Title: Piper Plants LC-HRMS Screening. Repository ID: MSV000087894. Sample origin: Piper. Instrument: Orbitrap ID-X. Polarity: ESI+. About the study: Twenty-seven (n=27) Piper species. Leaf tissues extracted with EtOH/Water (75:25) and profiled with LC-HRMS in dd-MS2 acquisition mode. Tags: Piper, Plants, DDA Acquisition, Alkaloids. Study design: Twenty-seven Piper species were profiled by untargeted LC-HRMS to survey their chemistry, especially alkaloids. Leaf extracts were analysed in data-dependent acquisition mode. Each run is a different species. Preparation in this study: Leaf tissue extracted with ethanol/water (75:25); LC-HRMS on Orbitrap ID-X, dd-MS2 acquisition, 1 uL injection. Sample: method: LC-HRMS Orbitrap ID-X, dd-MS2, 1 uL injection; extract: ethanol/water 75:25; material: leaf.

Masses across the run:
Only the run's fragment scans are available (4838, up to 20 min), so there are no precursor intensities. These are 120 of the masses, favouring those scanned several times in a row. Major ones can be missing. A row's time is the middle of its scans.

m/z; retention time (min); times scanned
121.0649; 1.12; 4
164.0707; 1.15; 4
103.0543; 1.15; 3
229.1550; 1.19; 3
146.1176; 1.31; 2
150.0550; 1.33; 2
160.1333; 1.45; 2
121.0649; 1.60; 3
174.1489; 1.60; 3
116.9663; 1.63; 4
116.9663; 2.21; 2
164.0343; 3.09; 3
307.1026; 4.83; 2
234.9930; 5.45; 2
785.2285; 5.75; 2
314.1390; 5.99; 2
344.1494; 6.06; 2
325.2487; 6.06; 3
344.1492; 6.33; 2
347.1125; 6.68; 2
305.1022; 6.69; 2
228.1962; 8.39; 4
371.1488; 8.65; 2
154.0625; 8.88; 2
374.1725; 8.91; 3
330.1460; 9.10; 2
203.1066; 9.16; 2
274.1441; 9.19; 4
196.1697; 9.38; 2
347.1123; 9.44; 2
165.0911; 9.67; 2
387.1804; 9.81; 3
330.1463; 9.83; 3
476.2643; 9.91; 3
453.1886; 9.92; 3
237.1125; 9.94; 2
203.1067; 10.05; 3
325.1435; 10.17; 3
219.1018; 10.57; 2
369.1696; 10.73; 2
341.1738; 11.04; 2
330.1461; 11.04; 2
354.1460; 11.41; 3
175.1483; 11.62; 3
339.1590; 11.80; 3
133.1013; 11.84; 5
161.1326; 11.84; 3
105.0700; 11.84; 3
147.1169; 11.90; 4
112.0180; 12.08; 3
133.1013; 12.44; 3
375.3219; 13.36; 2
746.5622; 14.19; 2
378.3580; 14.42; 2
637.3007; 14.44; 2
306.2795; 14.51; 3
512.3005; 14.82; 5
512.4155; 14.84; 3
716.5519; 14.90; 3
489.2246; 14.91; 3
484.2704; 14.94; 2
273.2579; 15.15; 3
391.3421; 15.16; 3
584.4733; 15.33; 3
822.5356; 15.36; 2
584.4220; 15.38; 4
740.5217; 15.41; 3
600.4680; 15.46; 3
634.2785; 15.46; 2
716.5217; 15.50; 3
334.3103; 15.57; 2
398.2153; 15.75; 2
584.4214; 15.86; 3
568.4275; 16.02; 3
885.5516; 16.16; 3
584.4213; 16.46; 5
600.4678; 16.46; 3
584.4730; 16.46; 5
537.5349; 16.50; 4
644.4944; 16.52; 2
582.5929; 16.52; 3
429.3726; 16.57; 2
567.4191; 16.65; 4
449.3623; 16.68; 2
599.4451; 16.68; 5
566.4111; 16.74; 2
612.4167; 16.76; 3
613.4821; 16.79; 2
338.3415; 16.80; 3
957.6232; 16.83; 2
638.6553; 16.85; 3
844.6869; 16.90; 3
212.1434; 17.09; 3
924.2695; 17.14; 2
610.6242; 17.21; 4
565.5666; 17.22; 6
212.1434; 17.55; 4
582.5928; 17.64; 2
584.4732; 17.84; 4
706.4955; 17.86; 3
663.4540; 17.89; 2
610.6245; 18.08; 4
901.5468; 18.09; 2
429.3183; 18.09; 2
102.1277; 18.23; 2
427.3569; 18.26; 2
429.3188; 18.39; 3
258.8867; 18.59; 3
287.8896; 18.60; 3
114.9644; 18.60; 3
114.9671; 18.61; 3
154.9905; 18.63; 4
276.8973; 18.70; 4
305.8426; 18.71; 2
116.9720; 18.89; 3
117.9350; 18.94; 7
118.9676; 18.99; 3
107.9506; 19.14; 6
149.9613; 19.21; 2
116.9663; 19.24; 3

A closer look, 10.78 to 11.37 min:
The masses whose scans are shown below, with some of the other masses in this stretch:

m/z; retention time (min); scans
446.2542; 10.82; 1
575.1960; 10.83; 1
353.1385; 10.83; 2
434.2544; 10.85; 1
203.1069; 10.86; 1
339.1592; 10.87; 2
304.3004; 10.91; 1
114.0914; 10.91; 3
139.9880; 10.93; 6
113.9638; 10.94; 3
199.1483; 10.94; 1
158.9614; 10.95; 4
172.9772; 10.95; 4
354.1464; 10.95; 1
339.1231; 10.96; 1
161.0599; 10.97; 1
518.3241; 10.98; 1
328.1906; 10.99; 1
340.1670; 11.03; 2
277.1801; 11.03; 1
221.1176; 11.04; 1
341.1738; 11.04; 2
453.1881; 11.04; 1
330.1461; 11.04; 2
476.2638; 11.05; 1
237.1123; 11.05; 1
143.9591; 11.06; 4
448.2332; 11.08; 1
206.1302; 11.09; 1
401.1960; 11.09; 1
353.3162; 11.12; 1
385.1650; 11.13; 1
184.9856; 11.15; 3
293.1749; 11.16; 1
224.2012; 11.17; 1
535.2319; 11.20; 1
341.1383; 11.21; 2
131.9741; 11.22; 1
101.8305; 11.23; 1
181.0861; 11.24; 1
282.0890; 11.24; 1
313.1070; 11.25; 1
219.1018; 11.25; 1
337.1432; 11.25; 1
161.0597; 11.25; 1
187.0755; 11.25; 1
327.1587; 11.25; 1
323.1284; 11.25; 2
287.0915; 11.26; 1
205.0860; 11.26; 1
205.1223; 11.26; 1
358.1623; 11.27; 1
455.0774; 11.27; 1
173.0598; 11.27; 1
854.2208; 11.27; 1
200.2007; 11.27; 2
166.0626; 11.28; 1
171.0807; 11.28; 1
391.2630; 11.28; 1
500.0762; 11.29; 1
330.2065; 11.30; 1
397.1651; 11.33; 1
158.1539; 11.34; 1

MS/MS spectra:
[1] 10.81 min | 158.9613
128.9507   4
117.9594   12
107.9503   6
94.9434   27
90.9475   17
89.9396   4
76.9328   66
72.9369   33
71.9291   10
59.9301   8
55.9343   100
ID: Likely salt cluster ion. Confidence 0.80.

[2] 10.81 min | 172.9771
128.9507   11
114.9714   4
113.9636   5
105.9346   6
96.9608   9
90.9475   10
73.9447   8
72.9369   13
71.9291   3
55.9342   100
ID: Likely inorganic or metal-containing ion. Confidence 0.80.

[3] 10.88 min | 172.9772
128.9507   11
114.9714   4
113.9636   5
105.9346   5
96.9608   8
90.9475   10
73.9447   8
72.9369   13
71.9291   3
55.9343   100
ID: Likely inorganic or metal-containing ion. Confidence 0.80.

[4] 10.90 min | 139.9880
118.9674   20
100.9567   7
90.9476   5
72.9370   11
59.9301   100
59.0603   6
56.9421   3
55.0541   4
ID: Likely inorganic or metal-containing ion. Confidence 0.80.

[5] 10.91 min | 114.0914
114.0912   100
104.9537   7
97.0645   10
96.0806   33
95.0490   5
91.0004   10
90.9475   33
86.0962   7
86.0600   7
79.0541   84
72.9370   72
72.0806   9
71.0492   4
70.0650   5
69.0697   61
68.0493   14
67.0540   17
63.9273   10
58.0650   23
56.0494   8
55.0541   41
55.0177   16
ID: Likely formula C6H11NO ([M+H]+, ion C6H12NO+). Confidence 0.79.
Chance of each structure: Caprolactam, OC1=NCCCCC1 as [M+H]+ (12%); Aminocaproic acid, NCCCCCC(=O)O as [M+H-H2O]+ (4%); Leucine, CC(C)CC(N)C(=O)O as [M+H-H2O]+ (4%); 3-iminohexan-2-one, CCCC(=N)C(C)=O as [M+H]+ (3%); something else (77%)
Annotated peaks: 55.0177 C3H3O+; 55.0541 C4H7+; 56.0494 C3H6N+; 58.0650 C3H8N+; 67.0540 C5H7+; 68.0493 C4H6N+; 69.0697 C5H9+; 70.0650 C4H8N+; 71.0492 C4H7O+; 72.0806 C4H10N+; 79.0541 C6H7+; 86.0600 C4H8NO+; 86.0962 C5H12N+; 96.0806 C6H10N+; 97.0645 C6H9O+; 114.0912 precursor

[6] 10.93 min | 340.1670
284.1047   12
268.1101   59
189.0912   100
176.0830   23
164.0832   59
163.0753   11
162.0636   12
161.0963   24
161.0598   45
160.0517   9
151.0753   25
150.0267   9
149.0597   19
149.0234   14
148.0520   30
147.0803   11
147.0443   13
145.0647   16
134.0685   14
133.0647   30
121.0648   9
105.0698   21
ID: Precursor loses C4H8 to 284.1047. Low-mass fragments fit 151.0753 C9H11O2+, 121.0648 C8H9O+, 105.0698 C8H9+. Formula candidates: C17H27NO4P+, score 0.09.

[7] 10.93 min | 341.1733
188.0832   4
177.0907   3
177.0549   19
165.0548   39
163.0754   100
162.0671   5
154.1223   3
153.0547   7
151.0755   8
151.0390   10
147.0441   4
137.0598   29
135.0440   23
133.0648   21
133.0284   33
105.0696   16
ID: Low-mass fragments fit 153.0547 C8H9O3+, 151.0755 C9H11O2+, 137.0598 C8H9O2+, 105.0696 C8H9+. Formula candidates: C14H30O7P+, score 0.11. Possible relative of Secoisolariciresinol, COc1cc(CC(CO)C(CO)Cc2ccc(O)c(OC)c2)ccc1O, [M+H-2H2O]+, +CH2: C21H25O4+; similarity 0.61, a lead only.

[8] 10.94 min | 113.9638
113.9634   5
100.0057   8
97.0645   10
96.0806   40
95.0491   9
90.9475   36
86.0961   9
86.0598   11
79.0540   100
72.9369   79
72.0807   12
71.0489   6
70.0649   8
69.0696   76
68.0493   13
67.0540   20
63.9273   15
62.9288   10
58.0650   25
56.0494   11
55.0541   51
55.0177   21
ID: Unknown.

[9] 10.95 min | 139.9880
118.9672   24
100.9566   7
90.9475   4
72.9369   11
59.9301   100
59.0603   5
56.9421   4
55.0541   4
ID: Likely inorganic or metal-containing ion. Confidence 0.80.

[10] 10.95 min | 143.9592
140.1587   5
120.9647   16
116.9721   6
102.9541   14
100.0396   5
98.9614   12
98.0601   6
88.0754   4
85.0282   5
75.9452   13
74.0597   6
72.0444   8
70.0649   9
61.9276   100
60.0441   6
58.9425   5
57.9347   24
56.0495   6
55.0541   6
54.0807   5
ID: Likely inorganic or metal-containing ion. Confidence 0.80.

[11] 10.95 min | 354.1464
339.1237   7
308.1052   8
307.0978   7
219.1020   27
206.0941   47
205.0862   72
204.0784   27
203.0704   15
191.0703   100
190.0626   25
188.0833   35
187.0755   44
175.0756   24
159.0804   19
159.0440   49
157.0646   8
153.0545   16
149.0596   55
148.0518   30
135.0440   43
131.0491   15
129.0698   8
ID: Likely calcium adduct ion: CaC15H26N2O5+. Confidence 0.66.

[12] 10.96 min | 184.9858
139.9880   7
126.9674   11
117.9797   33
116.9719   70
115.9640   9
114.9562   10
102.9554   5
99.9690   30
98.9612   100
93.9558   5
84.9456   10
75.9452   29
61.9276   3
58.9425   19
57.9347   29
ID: Likely inorganic or metal-containing ion. Confidence 0.80.

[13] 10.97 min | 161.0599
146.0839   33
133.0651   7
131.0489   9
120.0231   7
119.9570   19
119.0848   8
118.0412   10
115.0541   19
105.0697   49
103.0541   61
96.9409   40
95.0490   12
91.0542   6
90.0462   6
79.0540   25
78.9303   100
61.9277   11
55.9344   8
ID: Composition C10H9O2+; not identified further. Much of the strong signal is not assigned to this ion.

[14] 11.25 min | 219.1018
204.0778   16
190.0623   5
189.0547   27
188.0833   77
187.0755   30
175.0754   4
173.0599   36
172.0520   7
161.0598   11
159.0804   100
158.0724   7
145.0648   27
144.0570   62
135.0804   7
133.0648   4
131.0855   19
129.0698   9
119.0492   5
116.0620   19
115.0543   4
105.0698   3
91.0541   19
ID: Composition C13H15O3+; not identified further. Confidence 1.00.
Annotated peaks: 91.0541 C7H7+; 116.0620 C9H8+•; 119.0492 C8H7O+; 129.0698 C10H9+; 131.0855 C10H11+; 135.0804 C9H11O+; 144.0570 C10H8O+•; 145.0648 C10H9O+; 159.0804 C11H11O+; 161.0598 C10H9O2+; 173.0599 C11H9O2+; 187.0755 C12H11O2+; 188.0833 C12H12O2+•; 189.0547 C11H9O3+; 204.0778 C12H12O3+•

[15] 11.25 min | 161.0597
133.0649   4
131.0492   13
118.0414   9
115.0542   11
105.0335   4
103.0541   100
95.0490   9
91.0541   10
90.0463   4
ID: Composition C10H9O2+; not identified further. Confidence 1.00.
Annotated peaks: 91.0541 C7H7+; 95.0490 C6H7O+; 103.0541 C8H7+; 105.0335 C7H5O+; 115.0542 C9H7+; 131.0492 C9H7O+; 133.0649 C9H9O+

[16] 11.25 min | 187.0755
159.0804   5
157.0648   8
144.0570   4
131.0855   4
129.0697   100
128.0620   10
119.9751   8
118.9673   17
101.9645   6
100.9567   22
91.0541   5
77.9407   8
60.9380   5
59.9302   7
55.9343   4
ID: Composition C12H11O2+; not identified further. Confidence 0.98.
Annotated peaks: 91.0541 C7H7+; 129.0697 C10H9+; 157.0648 C11H9O+; 159.0804 C11H11O+

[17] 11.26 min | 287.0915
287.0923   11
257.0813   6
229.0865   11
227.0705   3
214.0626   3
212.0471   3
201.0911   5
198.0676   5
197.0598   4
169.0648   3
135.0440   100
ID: Likely formula C16H14O5 ([M+H]+, ion C16H15O5+). Confidence 0.78.
Annotated peaks: 135.0440 C8H7O2+; 201.0911 C13H13O2+; 229.0865 C14H13O3+; 257.0813 C15H13O4+; 287.0923 precursor

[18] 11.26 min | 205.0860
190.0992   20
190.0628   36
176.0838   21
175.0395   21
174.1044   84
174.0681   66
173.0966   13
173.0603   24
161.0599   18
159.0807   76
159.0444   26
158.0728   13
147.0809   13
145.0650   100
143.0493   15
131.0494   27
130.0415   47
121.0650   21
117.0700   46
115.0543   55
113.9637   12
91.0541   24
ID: Composition C12H13O3+; not identified further. Confidence 1.00.
Chance of each structure for C12H12O3 [M+H]+: 6,8-dimethoxynaphthalen-1-ol, COc1cc(OC)c2c(O)cccc2c1 (18%); something else (82%)
Annotated peaks: 91.0541 C7H7+; 115.0543 C9H7+; 117.0700 C9H9+; 121.0650 C8H9O+; 130.0415 C9H6O+•; 131.0494 C9H7O+; 143.0493 C10H7O+; 145.0650 C10H9O+; 147.0809 C10H11O+; 158.0728 C11H10O+•; 159.0444 C10H7O2+; 159.0807 C11H11O+; 161.0599 C10H9O2+; 173.0603 C11H9O2+; 174.0681 C11H10O2+•; 175.0395 C10H7O3+; 176.0838 C11H12O2+•; 190.0628 C11H10O3+•

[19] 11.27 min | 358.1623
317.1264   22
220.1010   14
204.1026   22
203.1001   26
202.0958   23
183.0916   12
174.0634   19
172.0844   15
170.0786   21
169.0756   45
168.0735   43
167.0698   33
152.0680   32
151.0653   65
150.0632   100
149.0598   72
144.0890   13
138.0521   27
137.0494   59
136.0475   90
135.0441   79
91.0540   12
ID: Low-mass fragments fit 91.0540 C7H7+.

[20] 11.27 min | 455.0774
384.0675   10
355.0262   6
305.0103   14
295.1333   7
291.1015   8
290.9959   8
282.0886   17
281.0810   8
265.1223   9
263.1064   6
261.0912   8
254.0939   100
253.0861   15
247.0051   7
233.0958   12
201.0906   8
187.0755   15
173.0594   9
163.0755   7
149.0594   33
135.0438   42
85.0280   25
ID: Formula candidates: C21H20NaO8S+, score 0.50. Assuming C21H20NaO8S+: fragments: 355.0262 C18H11O6S+, 305.0103 C14H9O6S+, 295.1333 C19H19O3+, 291.1015 C19H15O3+, 290.9959 C13H7O6S+, 265.1223 C18H17O2+, 263.1064 C18H15O2+, 247.0051 C12H7O4S+, 163.0755 C10H11O2+, 149.0594 C9H9O2+, 135.0438 C8H7O2+, 85.0280 C4H5O2+.

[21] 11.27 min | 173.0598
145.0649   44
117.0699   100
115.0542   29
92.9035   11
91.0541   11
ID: Composition C11H9O2+; not identified further. Confidence 1.00.
Annotated peaks: 91.0541 C7H7+; 115.0542 C9H7+; 117.0699 C9H9+; 145.0649 C10H9O+

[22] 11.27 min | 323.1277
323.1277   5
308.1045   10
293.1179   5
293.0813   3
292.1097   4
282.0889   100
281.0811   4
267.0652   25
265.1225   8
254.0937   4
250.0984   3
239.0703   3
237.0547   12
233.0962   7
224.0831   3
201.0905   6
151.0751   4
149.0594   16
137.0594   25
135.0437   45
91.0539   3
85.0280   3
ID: Composition C20H19O4+; not identified further. Confidence 1.00.
Annotated peaks: 135.0437 C8H7O2+; 137.0594 C8H9O2+; 149.0594 C9H9O2+; 151.0751 C9H11O2+; 201.0905 C13H13O2+; 233.0962 C17H13O+; 237.0547 C15H9O3+; 265.1225 C18H17O2+; 267.0652 C16H11O4+; 282.0889 C17H14O4+•; 308.1045 C19H16O4+•; 323.1277 precursor

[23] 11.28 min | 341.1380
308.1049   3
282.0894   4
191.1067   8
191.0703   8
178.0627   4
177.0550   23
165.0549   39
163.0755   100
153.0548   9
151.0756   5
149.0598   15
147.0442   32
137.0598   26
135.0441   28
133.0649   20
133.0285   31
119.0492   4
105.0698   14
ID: Composition C20H21O5+; not identified further. Confidence 1.00.
Chance of each structure for C20H20O5 [M+H]+: Futoenone, COC1=CC23CC(CC(c4ccc5c(c4)OCO5)C2C)OC3=CC1=O (6%); Burchellin, C=CCC12C=C(OC)C(=O)C=C1OC(c1ccc3c(c1)OCO3)C2C (4%); C=CCC12C(=O)C=C(OC)C(=O)C1C(c1ccc3c(c1)OCO3)C2C (3%); something else (87%)
Annotated peaks: 105.0698 C8H9+; 133.0285 C8H5O2+; 133.0649 C9H9O+; 135.0441 C8H7O2+; 137.0598 C8H9O2+; 147.0442 C9H7O2+; 149.0598 C9H9O2+; 151.0756 C9H11O2+; 153.0548 C8H9O3+; 163.0755 C10H11O2+; 165.0549 C9H9O3+; 177.0550 C10H9O3+; 191.0703 C11H11O3+; 191.1067 C12H15O2+

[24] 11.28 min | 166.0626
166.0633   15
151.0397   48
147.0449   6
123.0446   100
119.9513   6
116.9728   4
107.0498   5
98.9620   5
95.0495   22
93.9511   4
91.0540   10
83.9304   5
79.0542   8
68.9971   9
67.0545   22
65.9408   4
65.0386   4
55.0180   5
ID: Low-mass fragments fit 95.0495 C6H7O+, 91.0540 C7H7+, 67.0545 C5H7+.

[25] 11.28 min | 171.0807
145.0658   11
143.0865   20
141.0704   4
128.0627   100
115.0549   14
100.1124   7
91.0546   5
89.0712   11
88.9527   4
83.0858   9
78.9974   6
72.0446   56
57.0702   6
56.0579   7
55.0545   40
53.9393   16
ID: Composition C12H11O+; not identified further. Possibly formed in the source. Confidence 0.97.
Annotated peaks: 55.0545 C4H7+; 91.0546 C7H7+; 115.0549 C9H7+; 128.0627 C10H8+•; 141.0704 C11H9+

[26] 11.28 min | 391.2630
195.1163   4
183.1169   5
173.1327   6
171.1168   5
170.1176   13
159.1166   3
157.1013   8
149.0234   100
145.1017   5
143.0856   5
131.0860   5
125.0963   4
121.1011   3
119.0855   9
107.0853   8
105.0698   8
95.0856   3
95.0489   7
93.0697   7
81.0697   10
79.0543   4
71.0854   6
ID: Low-mass fragments fit 173.1327 C13H17+, 170.1176 C9H16NO2+, 157.1013 C12H13+, 119.0855 C9H11+, 107.0853 C8H11+, 105.0698 C8H9+, 95.0489 C6H7O+, 93.0697 C7H9+, 81.0697 C6H9+, 71.0854 C5H11+. Formula candidates: C19H39N2O4S+, score 0.25.

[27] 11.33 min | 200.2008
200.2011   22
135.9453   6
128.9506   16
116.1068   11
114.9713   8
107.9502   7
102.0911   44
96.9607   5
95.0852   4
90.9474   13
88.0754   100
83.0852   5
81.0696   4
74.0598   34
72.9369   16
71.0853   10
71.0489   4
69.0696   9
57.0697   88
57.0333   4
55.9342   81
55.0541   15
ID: Tentatively Dodecanamide, CCCCCCCCCCCC(N)=O or a related isomer (C12H25NO, [M+H]+). Confidence 0.51. Likely class: Fatty Acyls.
Chance of each structure for C12H25NO [M+H]+: Dodecanamide, CCCCCCCCCCCC(N)=O (42%); something else (58%)
Annotated peaks: 55.0541 C4H7+; 57.0333 C3H5O+; 57.0697 C4H9+; 69.0696 C5H9+; 71.0489 C4H7O+; 71.0853 C5H11+; 74.0598 C3H8NO+; 81.0696 C6H9+; 83.0852 C6H11+; 88.0754 C4H10NO+; 95.0852 C7H11+; 102.0911 C5H12NO+; 116.1068 C6H14NO+; 200.2011 precursor

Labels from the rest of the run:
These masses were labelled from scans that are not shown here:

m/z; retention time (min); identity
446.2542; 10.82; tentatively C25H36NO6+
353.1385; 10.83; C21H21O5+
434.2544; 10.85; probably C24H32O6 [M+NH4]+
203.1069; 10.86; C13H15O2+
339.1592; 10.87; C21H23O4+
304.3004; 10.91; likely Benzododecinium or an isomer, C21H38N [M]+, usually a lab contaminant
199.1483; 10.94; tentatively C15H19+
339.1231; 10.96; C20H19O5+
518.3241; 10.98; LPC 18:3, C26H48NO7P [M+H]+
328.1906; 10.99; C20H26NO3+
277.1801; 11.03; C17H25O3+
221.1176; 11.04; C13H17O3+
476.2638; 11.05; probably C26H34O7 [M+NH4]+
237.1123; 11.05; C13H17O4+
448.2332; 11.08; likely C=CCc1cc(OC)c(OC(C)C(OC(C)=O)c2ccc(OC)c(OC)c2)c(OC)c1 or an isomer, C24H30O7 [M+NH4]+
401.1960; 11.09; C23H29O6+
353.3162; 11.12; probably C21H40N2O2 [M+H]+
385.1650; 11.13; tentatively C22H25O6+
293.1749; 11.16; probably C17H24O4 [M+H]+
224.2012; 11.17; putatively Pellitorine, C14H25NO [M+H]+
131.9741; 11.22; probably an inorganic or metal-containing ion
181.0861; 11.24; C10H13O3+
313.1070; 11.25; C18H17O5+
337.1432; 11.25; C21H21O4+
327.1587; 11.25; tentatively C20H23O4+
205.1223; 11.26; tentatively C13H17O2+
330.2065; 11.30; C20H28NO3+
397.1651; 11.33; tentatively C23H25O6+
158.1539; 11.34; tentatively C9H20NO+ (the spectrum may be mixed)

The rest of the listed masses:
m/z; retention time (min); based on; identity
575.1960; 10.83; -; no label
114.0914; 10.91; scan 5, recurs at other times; probably C6H11NO [M+H]+ (perhaps background, or a peak's tail)
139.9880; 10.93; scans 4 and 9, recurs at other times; probably an inorganic or metal-containing ion (perhaps background, or a peak's tail)
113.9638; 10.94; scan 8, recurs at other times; no label (perhaps background, or a peak's tail)
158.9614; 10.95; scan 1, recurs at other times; probably a salt cluster ion (perhaps background, or a peak's tail)
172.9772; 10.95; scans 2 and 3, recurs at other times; probably an inorganic or metal-containing ion (perhaps background, or a peak's tail)
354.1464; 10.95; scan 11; probably a calcium adduct ion
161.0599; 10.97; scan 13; probably C10H9O2+ (the spectrum may be mixed)
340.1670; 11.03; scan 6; no label
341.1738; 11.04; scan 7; no label
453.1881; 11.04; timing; probably [M+Na]+ of the molecule that gives 448.2332 (C24H30O7)
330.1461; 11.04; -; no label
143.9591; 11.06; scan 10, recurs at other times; probably an inorganic or metal-containing ion (perhaps background, or a peak's tail)
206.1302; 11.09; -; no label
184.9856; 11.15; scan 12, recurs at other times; probably an inorganic or metal-containing ion (perhaps background, or a peak's tail)
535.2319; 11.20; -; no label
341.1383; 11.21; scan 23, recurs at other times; C20H21O5+ (perhaps background, or a peak's tail)
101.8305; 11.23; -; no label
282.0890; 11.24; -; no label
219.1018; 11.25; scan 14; C13H15O3+
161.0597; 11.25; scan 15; C10H9O2+
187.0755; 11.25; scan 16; C12H11O2+
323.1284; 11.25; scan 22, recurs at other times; C20H19O4+ (perhaps background, or a peak's tail)
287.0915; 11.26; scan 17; probably C16H14O5 [M+H]+
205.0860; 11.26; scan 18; C12H13O3+
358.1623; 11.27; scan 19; no label
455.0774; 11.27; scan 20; no label
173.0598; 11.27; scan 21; C11H9O2+
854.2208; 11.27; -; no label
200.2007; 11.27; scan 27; tentatively Dodecanamide or an isomer, C12H25NO [M+H]+, usually a lab contaminant
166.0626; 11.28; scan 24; no label
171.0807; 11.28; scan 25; probably C12H11O+
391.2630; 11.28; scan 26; no label
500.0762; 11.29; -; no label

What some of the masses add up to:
- At 11.08 min, 2 masses probably come from one molecule, likely C=CCc1cc(OC)c(OC(C)C(OC(C)=O)c2ccc(OC)c(OC)c2)c(OC)c1 or an isomer (C24H30O7): 448.2332 [M+NH4]+ and 453.1881 [M+Na]+.